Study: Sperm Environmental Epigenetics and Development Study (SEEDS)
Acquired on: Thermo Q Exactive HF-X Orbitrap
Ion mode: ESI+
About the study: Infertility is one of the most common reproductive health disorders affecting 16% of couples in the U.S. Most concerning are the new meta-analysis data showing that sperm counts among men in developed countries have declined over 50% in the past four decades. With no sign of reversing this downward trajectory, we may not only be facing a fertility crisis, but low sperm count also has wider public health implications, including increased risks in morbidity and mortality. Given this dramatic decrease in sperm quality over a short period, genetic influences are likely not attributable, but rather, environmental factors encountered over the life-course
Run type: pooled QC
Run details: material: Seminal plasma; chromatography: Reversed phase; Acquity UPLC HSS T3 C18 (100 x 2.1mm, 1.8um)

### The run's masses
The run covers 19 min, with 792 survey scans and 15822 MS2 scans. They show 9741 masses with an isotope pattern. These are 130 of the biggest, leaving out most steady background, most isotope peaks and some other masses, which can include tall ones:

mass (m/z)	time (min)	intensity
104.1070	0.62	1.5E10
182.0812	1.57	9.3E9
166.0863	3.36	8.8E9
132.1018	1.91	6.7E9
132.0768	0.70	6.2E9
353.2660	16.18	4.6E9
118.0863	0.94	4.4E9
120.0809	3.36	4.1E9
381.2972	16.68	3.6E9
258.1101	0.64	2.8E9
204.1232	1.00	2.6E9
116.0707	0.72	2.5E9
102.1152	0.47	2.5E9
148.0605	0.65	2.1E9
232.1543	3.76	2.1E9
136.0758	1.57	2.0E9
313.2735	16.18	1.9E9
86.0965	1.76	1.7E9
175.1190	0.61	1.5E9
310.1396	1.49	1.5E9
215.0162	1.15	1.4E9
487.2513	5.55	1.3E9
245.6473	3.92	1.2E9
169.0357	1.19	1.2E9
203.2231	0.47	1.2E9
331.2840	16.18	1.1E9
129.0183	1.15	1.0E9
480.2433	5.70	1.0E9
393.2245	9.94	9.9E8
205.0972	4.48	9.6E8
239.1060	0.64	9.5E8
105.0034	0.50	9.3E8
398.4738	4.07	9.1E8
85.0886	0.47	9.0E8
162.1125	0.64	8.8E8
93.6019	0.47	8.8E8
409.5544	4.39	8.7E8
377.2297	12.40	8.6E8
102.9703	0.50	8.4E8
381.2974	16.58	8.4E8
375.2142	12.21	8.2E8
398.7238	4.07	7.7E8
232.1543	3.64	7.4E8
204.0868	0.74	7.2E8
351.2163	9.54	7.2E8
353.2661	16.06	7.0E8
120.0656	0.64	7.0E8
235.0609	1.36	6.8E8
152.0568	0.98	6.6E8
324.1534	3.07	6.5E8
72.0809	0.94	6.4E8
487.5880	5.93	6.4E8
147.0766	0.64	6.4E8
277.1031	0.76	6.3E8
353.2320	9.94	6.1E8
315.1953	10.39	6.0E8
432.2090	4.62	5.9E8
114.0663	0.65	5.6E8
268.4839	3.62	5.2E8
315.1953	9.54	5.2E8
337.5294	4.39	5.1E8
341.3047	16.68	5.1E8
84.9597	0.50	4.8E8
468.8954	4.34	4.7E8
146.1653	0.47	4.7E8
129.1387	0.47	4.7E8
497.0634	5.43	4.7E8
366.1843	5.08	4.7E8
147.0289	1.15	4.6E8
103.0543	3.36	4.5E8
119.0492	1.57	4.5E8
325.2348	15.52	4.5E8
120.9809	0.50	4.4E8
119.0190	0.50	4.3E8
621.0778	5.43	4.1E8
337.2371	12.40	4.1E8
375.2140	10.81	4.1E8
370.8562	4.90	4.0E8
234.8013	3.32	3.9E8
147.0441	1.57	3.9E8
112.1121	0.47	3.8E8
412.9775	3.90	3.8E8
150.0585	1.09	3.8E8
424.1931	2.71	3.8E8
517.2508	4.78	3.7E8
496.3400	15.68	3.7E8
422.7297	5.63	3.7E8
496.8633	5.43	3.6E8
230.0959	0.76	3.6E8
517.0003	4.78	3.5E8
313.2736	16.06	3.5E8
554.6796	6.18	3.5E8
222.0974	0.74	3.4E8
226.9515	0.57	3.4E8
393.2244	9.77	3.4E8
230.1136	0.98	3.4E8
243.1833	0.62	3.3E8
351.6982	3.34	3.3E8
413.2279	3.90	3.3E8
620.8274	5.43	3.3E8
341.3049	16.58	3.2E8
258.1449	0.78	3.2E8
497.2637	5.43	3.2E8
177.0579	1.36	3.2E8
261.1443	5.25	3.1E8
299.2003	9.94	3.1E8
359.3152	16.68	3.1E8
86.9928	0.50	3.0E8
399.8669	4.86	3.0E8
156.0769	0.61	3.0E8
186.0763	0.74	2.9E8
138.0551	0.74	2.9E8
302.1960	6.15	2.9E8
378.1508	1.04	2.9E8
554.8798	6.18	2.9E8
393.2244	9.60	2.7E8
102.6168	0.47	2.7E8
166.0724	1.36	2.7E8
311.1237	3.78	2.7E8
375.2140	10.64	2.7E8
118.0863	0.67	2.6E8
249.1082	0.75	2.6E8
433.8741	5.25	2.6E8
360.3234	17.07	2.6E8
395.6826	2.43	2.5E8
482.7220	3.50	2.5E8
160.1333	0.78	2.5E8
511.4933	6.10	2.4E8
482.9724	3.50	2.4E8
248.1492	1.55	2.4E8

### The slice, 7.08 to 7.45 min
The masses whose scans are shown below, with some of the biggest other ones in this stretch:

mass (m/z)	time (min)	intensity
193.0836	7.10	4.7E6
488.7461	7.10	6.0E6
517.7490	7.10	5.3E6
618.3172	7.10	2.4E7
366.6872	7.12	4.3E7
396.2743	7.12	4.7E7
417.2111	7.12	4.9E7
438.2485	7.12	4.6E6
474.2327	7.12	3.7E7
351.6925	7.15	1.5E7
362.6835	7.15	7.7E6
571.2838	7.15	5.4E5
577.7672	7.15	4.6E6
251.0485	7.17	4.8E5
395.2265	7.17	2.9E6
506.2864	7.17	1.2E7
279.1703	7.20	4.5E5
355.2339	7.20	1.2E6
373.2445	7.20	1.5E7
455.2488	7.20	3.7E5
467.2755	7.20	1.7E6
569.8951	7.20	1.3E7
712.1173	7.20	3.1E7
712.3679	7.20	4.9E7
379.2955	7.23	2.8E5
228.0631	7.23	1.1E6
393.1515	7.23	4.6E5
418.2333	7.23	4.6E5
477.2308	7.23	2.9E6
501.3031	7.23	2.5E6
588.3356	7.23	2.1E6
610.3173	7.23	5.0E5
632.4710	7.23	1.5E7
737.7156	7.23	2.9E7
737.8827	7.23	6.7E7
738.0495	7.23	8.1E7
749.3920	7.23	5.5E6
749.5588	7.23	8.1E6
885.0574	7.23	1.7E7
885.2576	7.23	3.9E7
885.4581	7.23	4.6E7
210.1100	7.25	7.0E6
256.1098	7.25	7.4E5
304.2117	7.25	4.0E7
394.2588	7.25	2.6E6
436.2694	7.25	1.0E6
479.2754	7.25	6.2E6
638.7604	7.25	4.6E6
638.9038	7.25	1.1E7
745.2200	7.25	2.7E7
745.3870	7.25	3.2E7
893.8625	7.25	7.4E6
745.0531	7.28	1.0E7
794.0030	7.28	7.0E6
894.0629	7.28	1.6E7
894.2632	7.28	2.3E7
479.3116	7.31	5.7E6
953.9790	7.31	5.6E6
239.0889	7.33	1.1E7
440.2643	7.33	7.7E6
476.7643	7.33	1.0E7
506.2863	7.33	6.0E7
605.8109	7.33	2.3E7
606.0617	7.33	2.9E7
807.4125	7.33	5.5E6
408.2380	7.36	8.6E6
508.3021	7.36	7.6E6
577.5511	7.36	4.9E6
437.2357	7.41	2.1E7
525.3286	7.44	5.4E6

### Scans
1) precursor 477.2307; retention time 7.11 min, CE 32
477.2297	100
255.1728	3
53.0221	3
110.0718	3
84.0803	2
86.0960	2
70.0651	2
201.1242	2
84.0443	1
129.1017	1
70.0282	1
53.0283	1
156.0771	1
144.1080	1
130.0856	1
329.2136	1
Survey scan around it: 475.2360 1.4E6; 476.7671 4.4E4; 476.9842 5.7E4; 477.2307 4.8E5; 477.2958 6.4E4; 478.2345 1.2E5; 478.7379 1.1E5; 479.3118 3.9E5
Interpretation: Low-mass fragments fit 156.0771 C6H10N3O2+, 86.0960 C5H12N+, 84.0803 C5H10N+, 84.0443 C4H6NO+, 70.0651 C4H8N+, 70.0282 C3H4NO+.

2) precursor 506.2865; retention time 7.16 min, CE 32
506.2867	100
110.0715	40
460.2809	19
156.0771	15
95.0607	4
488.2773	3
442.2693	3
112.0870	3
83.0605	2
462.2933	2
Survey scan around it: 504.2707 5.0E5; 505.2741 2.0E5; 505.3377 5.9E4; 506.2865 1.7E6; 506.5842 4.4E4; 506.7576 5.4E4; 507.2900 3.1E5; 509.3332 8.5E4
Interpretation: C26H40N3O7+; most likely C26H39N3O7 as [M+H]+. No structure assigned.
Fragment ions:
506.2867 = C26H40N3O7+ (precursor)
488.2773 = C26H38N3O6+ (loss of H2O)
460.2809 = C25H38N3O5+ (loss of CH2O2)
442.2693 = C25H36N3O4+ (loss of CH2O2 + H2O)
156.0771 = C6H10N3O2+
112.0870 = C5H10N3+
110.0715 = C5H8N3+
95.0607 = C5H7N2+
83.0605 = C4H7N2+

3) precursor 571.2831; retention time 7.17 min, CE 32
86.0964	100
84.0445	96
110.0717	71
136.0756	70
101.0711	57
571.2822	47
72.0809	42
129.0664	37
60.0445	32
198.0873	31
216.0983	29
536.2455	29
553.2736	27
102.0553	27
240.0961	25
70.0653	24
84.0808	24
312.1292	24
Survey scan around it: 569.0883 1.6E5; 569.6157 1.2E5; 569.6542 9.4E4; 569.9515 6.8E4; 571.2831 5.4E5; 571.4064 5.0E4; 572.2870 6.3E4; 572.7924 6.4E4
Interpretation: C23H39N8O9+; most likely C23H38N8O9 as [M+H]+. No structure assigned.
Fragment ions:
571.2822 = C23H39N8O9+ (precursor)
553.2736 = C23H37N8O8+ (loss of H2O)
536.2455 = C23H34N7O8+ (loss of H2O + NH3)
312.1292 = C11H22NO9+
216.0983 = C8H14N3O4+
198.0873 = C8H12N3O3+
136.0756 = C8H10NO+
129.0664 = C5H9N2O2+
110.0717 = C5H8N3+
102.0553 = C4H8NO2+
101.0711 = C4H9N2O+
86.0964 = C5H12N+
84.0808 = C5H10N+
84.0445 = C4H6NO+
72.0809 = C4H10N+
70.0653 = C4H8N+
60.0445 = C2H6NO+

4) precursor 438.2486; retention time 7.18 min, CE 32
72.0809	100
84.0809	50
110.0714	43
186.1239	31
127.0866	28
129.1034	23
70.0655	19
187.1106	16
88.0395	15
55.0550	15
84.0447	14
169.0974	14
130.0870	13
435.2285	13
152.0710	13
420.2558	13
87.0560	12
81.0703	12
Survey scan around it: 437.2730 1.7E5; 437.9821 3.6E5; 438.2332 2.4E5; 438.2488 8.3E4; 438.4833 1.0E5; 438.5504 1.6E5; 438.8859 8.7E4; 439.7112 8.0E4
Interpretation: Low-mass fragments fit 169.0974 C8H13N2O2+, 152.0710 C8H10NO2+, 130.0870 C6H12NO2+, 127.0866 C6H11N2O+, 110.0714 C5H8N3+, 88.0395 C3H6NO2+, 87.0560 C3H7N2O+, 84.0809 C5H10N+, 84.0447 C4H6NO+, 81.0703 C6H9+, 72.0809 C4H10N+, 70.0655 C4H8N+. The spectrum may be mixed.

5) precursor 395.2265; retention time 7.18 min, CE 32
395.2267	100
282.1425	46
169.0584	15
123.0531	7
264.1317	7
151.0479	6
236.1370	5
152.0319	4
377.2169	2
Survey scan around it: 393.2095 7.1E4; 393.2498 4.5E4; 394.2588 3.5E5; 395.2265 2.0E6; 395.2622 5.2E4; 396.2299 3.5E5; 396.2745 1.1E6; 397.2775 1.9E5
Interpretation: C17H32N4NaO5+; most likely C17H32N4O5 as [M+Na]+. No structure assigned.
Fragment ions:
395.2267 = C17H32N4NaO5+ (precursor)
377.2169 = C17H30N4NaO4+ (loss of H2O)
282.1425 = C11H21N3NaO4+
264.1317 = C11H19N3NaO3+
236.1370 = C10H19N3NaO2+
169.0584 = C5H10N2NaO3+
152.0319 = C5H7NNaO3+
151.0479 = C5H8N2NaO2+
123.0531 = C4H8N2NaO+

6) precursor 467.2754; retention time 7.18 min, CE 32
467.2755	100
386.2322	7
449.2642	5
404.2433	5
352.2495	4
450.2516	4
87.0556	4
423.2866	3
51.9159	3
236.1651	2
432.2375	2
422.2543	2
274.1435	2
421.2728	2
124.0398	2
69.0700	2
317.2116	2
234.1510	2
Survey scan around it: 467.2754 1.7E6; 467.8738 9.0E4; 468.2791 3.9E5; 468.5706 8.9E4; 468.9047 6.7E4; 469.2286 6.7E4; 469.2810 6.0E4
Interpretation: Ion formula probably C24H39N2O7+.
Fragment ions:
467.2755 = C24H39N2O7+ (precursor)
449.2642 = C24H37N2O6+ (loss of H2O)
432.2375 = C24H34NO6+ (loss of H2O + NH3)
423.2866 = C23H39N2O5+ (loss of CO2)
422.2543 = C23H36NO6+ (loss of CH3NO)
404.2433 = C23H34NO5+ (loss of CH5NO2)
386.2322 = C23H32NO4+
352.2495 = C20H34NO4+
317.2116 = C20H29O3+
274.1435 = C16H20NO3+
236.1651 = C14H22NO2+
124.0398 = C6H6NO2+
87.0556 = C3H7N2O+
69.0700 = C5H9+

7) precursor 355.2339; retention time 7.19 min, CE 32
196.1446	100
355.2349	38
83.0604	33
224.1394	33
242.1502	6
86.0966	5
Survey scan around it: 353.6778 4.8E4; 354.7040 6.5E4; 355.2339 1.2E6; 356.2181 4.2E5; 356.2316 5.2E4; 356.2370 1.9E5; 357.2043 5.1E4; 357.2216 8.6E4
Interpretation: Ion formula probably C17H31N4O4+.
Fragment ions:
355.2349 = C17H31N4O4+ (precursor)
242.1502 = C11H20N3O3+
224.1394 = C11H18N3O2+
196.1446 = C10H18N3O+
86.0966 = C5H12N+
83.0604 = C4H7N2+

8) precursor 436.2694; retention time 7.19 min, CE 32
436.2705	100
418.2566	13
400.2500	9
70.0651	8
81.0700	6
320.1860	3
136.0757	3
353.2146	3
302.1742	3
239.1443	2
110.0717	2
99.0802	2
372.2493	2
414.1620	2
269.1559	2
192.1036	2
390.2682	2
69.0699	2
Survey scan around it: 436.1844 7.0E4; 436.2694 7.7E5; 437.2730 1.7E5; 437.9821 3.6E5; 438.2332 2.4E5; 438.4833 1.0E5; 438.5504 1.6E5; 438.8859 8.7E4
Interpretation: Ion formula C24H38NO6+; adduct and structure open.
Fragment ions:
436.2705 = C24H38NO6+ (precursor)
400.2500 = C24H34NO4+ (loss of 2 H2O)
320.1860 = C18H26NO4+
302.1742 = C18H24NO3+
136.0757 = C8H10NO+
99.0802 = C6H11O+
81.0700 = C6H9+
70.0651 = C4H8N+
69.0699 = C5H9+

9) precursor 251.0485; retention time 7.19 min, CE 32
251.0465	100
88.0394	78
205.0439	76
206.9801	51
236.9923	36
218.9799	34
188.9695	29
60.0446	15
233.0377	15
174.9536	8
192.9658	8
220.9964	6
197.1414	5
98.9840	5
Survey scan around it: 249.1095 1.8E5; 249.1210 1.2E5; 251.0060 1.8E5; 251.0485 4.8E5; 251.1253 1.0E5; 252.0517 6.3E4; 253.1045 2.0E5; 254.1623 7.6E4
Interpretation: Mass differences fit H2O to 233.0377, CH2O2 to 205.0439. Low-mass fragments fit 60.0446 C2H6NO+.

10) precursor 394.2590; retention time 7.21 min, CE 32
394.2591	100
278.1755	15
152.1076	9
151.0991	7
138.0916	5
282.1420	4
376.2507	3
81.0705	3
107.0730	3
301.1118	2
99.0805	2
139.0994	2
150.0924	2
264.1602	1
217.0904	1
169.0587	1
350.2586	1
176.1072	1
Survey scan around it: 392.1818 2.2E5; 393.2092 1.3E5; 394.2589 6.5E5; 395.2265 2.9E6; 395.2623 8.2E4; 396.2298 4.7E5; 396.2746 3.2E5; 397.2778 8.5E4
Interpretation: Ion formula probably C22H36NO5+. A better scan would help confirm this.
Fragment ions:
394.2591 = C22H36NO5+ (precursor)
278.1755 = C16H24NO3+
264.1602 = C15H22NO3+
176.1072 = C11H14NO+
152.1076 = C9H14NO+
151.0991 = C9H13NO+•
150.0924 = C9H12NO+
138.0916 = C8H12NO+
107.0730 = C7H9N+•
99.0805 = C6H11O+
81.0705 = C6H9+

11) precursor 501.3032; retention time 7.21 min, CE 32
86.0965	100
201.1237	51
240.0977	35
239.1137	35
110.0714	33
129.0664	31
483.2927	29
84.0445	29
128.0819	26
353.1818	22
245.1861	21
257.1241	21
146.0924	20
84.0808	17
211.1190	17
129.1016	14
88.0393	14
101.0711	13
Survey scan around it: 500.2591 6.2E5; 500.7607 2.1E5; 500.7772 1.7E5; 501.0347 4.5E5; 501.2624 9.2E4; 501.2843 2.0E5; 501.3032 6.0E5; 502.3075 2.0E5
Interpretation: C22H41N6O7+; most likely C22H40N6O7 as [M+H]+. No structure assigned.
Fragment ions:
483.2927 = C22H39N6O6+ (loss of H2O)
353.1818 = C16H25N4O5+
257.1241 = C10H17N4O4+
245.1861 = C12H25N2O3+
240.0977 = C10H14N3O4+
211.1190 = C9H15N4O2+
201.1237 = C9H17N2O3+
146.0924 = C5H12N3O2+
129.1016 = C6H13N2O+
129.0664 = C5H9N2O2+
128.0819 = C5H10N3O+
110.0714 = C5H8N3+
101.0711 = C4H9N2O+
88.0393 = C3H6NO2+
86.0965 = C5H12N+
84.0808 = C5H10N+
84.0445 = C4H6NO+

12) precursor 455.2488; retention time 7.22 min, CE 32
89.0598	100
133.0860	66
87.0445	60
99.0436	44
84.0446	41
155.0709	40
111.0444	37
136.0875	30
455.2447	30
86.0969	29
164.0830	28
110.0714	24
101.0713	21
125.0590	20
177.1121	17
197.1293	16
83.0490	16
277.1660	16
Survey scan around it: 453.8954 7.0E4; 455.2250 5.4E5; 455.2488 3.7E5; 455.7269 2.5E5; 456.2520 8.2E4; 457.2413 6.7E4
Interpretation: Low-mass fragments fit 155.0709 C8H11O3+, 133.0860 C6H13O3+, 111.0444 C6H7O2+, 110.0714 C5H8N3+, 101.0713 C4H9N2O+, 89.0598 C4H9O2+, 87.0445 C4H7O2+, 86.0969 C5H12N+, 84.0446 C4H6NO+, 83.0490 C5H7O+. The spectrum may be mixed.

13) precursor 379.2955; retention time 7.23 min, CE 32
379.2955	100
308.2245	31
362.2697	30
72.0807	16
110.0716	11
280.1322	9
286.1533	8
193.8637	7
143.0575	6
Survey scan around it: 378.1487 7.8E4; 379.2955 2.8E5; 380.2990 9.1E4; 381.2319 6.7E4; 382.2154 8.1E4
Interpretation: Ion formula probably C22H39N2O3+.

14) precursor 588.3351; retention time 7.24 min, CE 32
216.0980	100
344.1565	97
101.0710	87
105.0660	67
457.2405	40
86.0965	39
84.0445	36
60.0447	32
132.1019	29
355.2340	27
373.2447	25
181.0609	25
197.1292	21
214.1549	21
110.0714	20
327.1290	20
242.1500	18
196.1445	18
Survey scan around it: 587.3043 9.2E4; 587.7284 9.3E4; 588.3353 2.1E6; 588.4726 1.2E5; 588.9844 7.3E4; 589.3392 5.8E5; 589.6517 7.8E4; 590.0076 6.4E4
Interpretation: C25H46N7O9+; most likely C25H45N7O9 as [M+H]+. No structure assigned. Class: Carboxylic acids and derivatives.
Fragment ions:
457.2405 = C19H33N6O7+
373.2447 = C17H33N4O5+
344.1565 = C13H22N5O6+
242.1500 = C11H20N3O3+
216.0980 = C8H14N3O4+
214.1549 = C10H20N3O2+
197.1292 = C10H17N2O2+
196.1445 = C10H18N3O+
181.0609 = C8H9N2O3+
132.1019 = C6H14NO2+
110.0714 = C5H8N3+
105.0660 = C3H9N2O2+
101.0710 = C4H9N2O+
86.0965 = C5H12N+
84.0445 = C4H6NO+
60.0447 = C2H6NO+

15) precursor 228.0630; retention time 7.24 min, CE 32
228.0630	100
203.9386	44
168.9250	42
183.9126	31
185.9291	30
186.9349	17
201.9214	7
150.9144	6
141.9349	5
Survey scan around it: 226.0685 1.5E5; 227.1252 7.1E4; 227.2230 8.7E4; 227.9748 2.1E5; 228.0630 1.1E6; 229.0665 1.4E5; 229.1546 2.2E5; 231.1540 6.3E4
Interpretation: Likely inorganic or metal-containing ion.

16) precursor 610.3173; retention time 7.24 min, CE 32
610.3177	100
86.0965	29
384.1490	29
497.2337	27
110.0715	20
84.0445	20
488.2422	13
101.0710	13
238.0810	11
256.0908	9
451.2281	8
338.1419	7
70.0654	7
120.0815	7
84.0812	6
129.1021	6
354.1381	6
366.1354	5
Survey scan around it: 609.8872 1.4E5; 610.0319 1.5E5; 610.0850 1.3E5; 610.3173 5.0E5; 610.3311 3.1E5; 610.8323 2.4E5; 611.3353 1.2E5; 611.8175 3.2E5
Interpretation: Comes out with scan 14, and together they fit one molecule, C25H45N7O9, as [M+H]+ there and [M+Na]+ here. So this ion is probably C25H45N7NaO9+.
Fragment ions:
610.3177 = C25H45N7NaO9+ (precursor)
497.2337 = C19H34N6NaO8+
451.2281 = C18H32N6NaO6+
366.1354 = C8H21N7NaO8+
256.0908 = C8H15N3NaO5+
129.1021 = C6H13N2O+
120.0815 = C8H10N+
110.0715 = C5H8N3+
101.0710 = C4H9N2O+
86.0965 = C5H12N+
84.0812 = C5H10N+
84.0445 = C4H6NO+
70.0654 = C4H8N+

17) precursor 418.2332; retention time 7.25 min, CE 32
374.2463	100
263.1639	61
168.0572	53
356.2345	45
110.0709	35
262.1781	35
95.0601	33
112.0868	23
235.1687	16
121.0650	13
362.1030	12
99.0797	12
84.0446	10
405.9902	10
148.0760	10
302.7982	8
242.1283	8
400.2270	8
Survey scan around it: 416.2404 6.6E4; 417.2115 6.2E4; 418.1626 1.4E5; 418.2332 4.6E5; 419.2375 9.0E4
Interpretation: Ion formula probably C22H32N3O5+.
Fragment ions:
356.2345 = C21H30N3O2+ (loss of CH2O3)
263.1639 = C16H23O3+
242.1283 = C14H16N3O+
235.1687 = C15H23O2+
168.0572 = C12H8O+•
148.0760 = C9H10NO+
121.0650 = C8H9O+
112.0868 = C5H10N3+
110.0709 = C5H8N3+
99.0797 = C6H11O+
95.0601 = C5H7N2+
84.0446 = C4H6NO+

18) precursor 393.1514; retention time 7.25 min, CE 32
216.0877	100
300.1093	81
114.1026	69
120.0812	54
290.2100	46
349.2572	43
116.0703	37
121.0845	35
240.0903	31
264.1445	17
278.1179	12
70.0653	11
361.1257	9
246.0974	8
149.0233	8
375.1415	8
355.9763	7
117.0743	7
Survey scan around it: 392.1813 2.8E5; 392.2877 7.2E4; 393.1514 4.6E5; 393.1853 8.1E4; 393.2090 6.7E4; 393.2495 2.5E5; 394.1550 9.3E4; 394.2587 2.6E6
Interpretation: [M+H]+ of C16H20N6O6; best candidate, uncertain: COC(=O)NC(C(=O)OC)C(O)Cc1c(C)nc2n(C)c3nc[nH]c3c(=O)n12. A better scan would help confirm this.
Structure candidates for C16H20N6O6 [M+H]+, most likely first:
COC(=O)NC(C(=O)OC)C(O)Cc1c(C)nc2n(C)c3nc[nH]c3c(=O)n12 (0.61)
none of these (0.39)
Fragment ions:
375.1415 = C16H19N6O5+ (loss of H2O)
361.1257 = C15H17N6O5+ (loss of CH4O)
300.1093 = C14H14N5O3+ (loss of C2H7NO3)
246.0974 = C10H16NO6+
240.0903 = C14H12N2O2+•
149.0233 = C8H5O3+
120.0812 = C8H10N+
116.0703 = C5H10NO2+
114.1026 = C5H12N3+
70.0653 = C4H8N+

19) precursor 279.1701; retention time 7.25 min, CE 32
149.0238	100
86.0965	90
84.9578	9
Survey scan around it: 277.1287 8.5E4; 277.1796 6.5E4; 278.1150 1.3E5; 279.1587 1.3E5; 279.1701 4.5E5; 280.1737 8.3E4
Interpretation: Ion formula probably C15H23N2O3+.
Structure candidates for C15H22N2O3 [M+H]+, most likely first:
tolycaine, CCN(CC)CC(=O)Nc1c(C)cccc1C(=O)OC (0.34)
none of these (0.66)
Fragment ions:
149.0238 = C8H5O3+
86.0965 = C5H12N+

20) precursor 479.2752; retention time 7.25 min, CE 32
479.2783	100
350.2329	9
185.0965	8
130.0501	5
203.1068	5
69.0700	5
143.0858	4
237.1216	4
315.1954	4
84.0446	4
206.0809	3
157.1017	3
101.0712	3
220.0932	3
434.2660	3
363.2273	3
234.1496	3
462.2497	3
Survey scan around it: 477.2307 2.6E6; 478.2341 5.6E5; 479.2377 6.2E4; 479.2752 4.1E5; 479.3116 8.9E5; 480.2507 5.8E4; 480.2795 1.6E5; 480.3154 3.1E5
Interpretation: Ion formula probably C25H39N2O7+. The spectrum may be mixed.
Fragment ions:
479.2783 = C25H39N2O7+ (precursor)
462.2497 = C25H36NO7+ (loss of NH3)
363.2273 = C20H31N2O4+
350.2329 = C20H32NO4+
315.1954 = C20H27O3+
234.1496 = C14H20NO2+
206.0809 = C11H12NO3+
203.1068 = C13H15O2+
185.0965 = C13H13O+
157.1017 = C12H13+
143.0858 = C11H11+
130.0501 = C5H8NO3+
101.0712 = C4H9N2O+
84.0446 = C4H6NO+
69.0700 = C5H9+

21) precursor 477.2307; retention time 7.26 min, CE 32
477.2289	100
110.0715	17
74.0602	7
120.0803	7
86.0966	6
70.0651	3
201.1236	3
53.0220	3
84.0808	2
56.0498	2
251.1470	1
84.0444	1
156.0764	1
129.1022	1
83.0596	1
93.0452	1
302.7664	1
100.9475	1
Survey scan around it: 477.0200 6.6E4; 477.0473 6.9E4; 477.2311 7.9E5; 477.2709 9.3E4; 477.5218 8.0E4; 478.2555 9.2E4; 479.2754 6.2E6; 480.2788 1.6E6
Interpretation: Low-mass fragments fit 156.0764 C6H10N3O2+, 129.1022 C6H13N2O+, 120.0803 C8H10N+, 110.0715 C5H8N3+, 93.0452 C5H5N2+, 86.0966 C5H12N+, 84.0808 C5H10N+, 84.0444 C4H6NO+, 74.0602 C3H8NO+, 70.0651 C4H8N+, 56.0498 C3H6N+.

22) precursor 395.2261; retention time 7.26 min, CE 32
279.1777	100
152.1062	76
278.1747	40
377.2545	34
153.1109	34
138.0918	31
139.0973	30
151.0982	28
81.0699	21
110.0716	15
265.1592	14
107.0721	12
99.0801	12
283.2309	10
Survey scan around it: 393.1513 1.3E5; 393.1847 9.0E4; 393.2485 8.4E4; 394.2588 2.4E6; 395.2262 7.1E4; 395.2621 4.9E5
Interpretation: C17H32N4NaO5+; most likely C17H32N4O5 as [M+Na]+. No structure assigned. A better scan would help confirm this. The spectrum may be mixed.
Fragment ions:
278.1747 = C16H24NO3+
151.0982 = C7H11N4+
139.0973 = C6H11N4+
138.0918 = C8H12NO+
110.0716 = C5H8N3+
107.0721 = C7H9N+•
99.0801 = C6H11O+
81.0699 = C6H9+

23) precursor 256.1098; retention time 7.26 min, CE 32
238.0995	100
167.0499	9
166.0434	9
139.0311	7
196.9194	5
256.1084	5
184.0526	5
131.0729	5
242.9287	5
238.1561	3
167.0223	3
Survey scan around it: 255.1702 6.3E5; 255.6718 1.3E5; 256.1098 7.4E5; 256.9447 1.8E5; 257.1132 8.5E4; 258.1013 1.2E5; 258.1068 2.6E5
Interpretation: Ion formula C13H19ClNO2+; adduct and structure open. This ion alone may not settle the call.
Fragment ions:
256.1084 = C13H19ClNO2+ (precursor)
238.0995 = C13H17ClNO+ (loss of H2O)
184.0526 = C9H11ClNO+ (loss of C4H8O)
139.0311 = C8H8Cl+

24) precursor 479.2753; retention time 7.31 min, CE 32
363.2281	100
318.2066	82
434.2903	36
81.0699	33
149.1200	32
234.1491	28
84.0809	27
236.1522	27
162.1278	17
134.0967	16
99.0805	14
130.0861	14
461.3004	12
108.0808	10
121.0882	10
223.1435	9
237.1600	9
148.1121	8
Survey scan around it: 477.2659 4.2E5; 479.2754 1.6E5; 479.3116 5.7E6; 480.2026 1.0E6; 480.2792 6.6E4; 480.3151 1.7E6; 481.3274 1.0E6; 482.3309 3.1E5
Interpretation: Ion formula probably C25H39N2O7+. A better scan would help confirm this. The spectrum may be mixed.
Fragment ions:
363.2281 = C20H31N2O4+
318.2066 = C19H28NO3+
237.1600 = C13H21N2O2+
236.1522 = C13H20N2O2+•
234.1491 = C14H20NO2+
223.1435 = C12H19N2O2+
162.1278 = C11H16N+
149.1200 = C10H15N+•
148.1121 = C10H14N+
134.0967 = C9H12N+
130.0861 = C6H12NO2+
121.0882 = C8H11N+•
108.0808 = C7H10N+
99.0805 = C6H11O+
84.0809 = C5H10N+
81.0699 = C6H9+

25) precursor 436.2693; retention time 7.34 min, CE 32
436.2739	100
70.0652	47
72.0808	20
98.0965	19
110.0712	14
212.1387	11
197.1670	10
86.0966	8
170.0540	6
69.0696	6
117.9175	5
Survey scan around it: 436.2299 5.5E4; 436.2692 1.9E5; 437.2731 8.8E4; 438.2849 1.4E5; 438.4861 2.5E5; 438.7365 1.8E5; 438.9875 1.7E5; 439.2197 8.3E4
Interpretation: Low-mass fragments fit 110.0712 C5H8N3+, 98.0965 C6H12N+, 86.0966 C5H12N+, 72.0808 C4H10N+, 70.0652 C4H8N+, 69.0696 C5H9+.

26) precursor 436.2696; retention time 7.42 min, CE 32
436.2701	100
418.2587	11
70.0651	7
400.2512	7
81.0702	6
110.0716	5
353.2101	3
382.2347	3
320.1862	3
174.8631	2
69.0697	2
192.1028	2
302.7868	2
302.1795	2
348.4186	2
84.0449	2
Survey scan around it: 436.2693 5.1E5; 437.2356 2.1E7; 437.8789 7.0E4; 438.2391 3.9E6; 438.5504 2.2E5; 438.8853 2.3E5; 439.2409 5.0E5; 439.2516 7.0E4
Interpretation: Ion formula C24H38NO6+; adduct and structure open.
Fragment ions:
436.2701 = C24H38NO6+ (precursor)
418.2587 = C24H36NO5+ (loss of H2O)
382.2347 = C21H34O6+•
353.2101 = C23H29O3+
320.1862 = C18H26NO4+
192.1028 = C11H14NO2+
84.0449 = C4H6NO+
81.0702 = C6H9+
70.0651 = C4H8N+
69.0697 = C5H9+

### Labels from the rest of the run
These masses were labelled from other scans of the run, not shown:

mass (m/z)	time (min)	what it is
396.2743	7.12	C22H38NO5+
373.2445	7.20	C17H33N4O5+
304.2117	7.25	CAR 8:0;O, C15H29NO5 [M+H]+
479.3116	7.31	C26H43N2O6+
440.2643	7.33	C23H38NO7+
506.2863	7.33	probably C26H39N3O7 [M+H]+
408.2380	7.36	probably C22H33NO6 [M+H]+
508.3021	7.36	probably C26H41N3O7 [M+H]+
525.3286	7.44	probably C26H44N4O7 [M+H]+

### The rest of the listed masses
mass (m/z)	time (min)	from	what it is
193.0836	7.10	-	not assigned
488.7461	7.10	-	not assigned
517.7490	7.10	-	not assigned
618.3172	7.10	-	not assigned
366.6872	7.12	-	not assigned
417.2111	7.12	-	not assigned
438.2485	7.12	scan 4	not assigned
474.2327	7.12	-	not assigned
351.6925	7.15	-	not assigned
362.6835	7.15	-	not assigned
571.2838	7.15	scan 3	probably C23H38N8O9 [M+H]+
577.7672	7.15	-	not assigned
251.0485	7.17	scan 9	not assigned
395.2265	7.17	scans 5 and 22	probably C17H32N4O5 [M+Na]+
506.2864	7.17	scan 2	probably C26H39N3O7 [M+H]+
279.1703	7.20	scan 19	tentatively C15H23N2O3+
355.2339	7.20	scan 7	tentatively C17H31N4O4+
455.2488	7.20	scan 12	not assigned
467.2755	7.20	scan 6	tentatively C24H39N2O7+
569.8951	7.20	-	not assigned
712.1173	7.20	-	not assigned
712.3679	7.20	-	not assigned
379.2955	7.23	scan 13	tentatively C22H39N2O3+
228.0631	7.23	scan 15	probably an inorganic or metal-containing ion
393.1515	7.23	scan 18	tentatively COC(=O)NC(C(=O)OC)C(O)Cc1c(C)nc2n(C)c3nc[nH]c3c(=O)n12, C16H20N6O6 [M+H]+
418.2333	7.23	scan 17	tentatively C22H32N3O5+
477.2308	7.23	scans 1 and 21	not assigned
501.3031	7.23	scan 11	probably C22H40N6O7 [M+H]+
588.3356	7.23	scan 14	probably C25H45N7O9 [M+H]+
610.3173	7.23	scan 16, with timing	probably [M+Na]+ of the molecule that gives 588.3356 (C25H45N7O9)
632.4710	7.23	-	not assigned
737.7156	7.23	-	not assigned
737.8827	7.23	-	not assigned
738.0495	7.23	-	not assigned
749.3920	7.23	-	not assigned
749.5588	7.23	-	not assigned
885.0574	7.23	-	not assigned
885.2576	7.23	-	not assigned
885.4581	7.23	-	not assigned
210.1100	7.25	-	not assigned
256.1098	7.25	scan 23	probably C13H19ClNO2+
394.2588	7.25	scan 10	tentatively C22H36NO5+
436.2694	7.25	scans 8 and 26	C24H38NO6+
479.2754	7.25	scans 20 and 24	tentatively C25H39N2O7+ (the spectrum may be mixed)
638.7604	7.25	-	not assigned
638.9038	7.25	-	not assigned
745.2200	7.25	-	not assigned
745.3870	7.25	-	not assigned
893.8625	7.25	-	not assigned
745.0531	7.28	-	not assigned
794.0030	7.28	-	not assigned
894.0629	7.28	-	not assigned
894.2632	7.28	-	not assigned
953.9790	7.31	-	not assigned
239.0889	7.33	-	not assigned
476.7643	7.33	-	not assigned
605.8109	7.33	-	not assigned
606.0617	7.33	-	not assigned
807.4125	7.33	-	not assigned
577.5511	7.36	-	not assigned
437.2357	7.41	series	likely a PEG-type polymer or detergent, in a series with steps of C2H4O

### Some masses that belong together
- At 7.23 min, 2 masses probably come from one molecule, C25H45N7O9: 588.3356 [M+H]+ and 610.3173 [M+Na]+.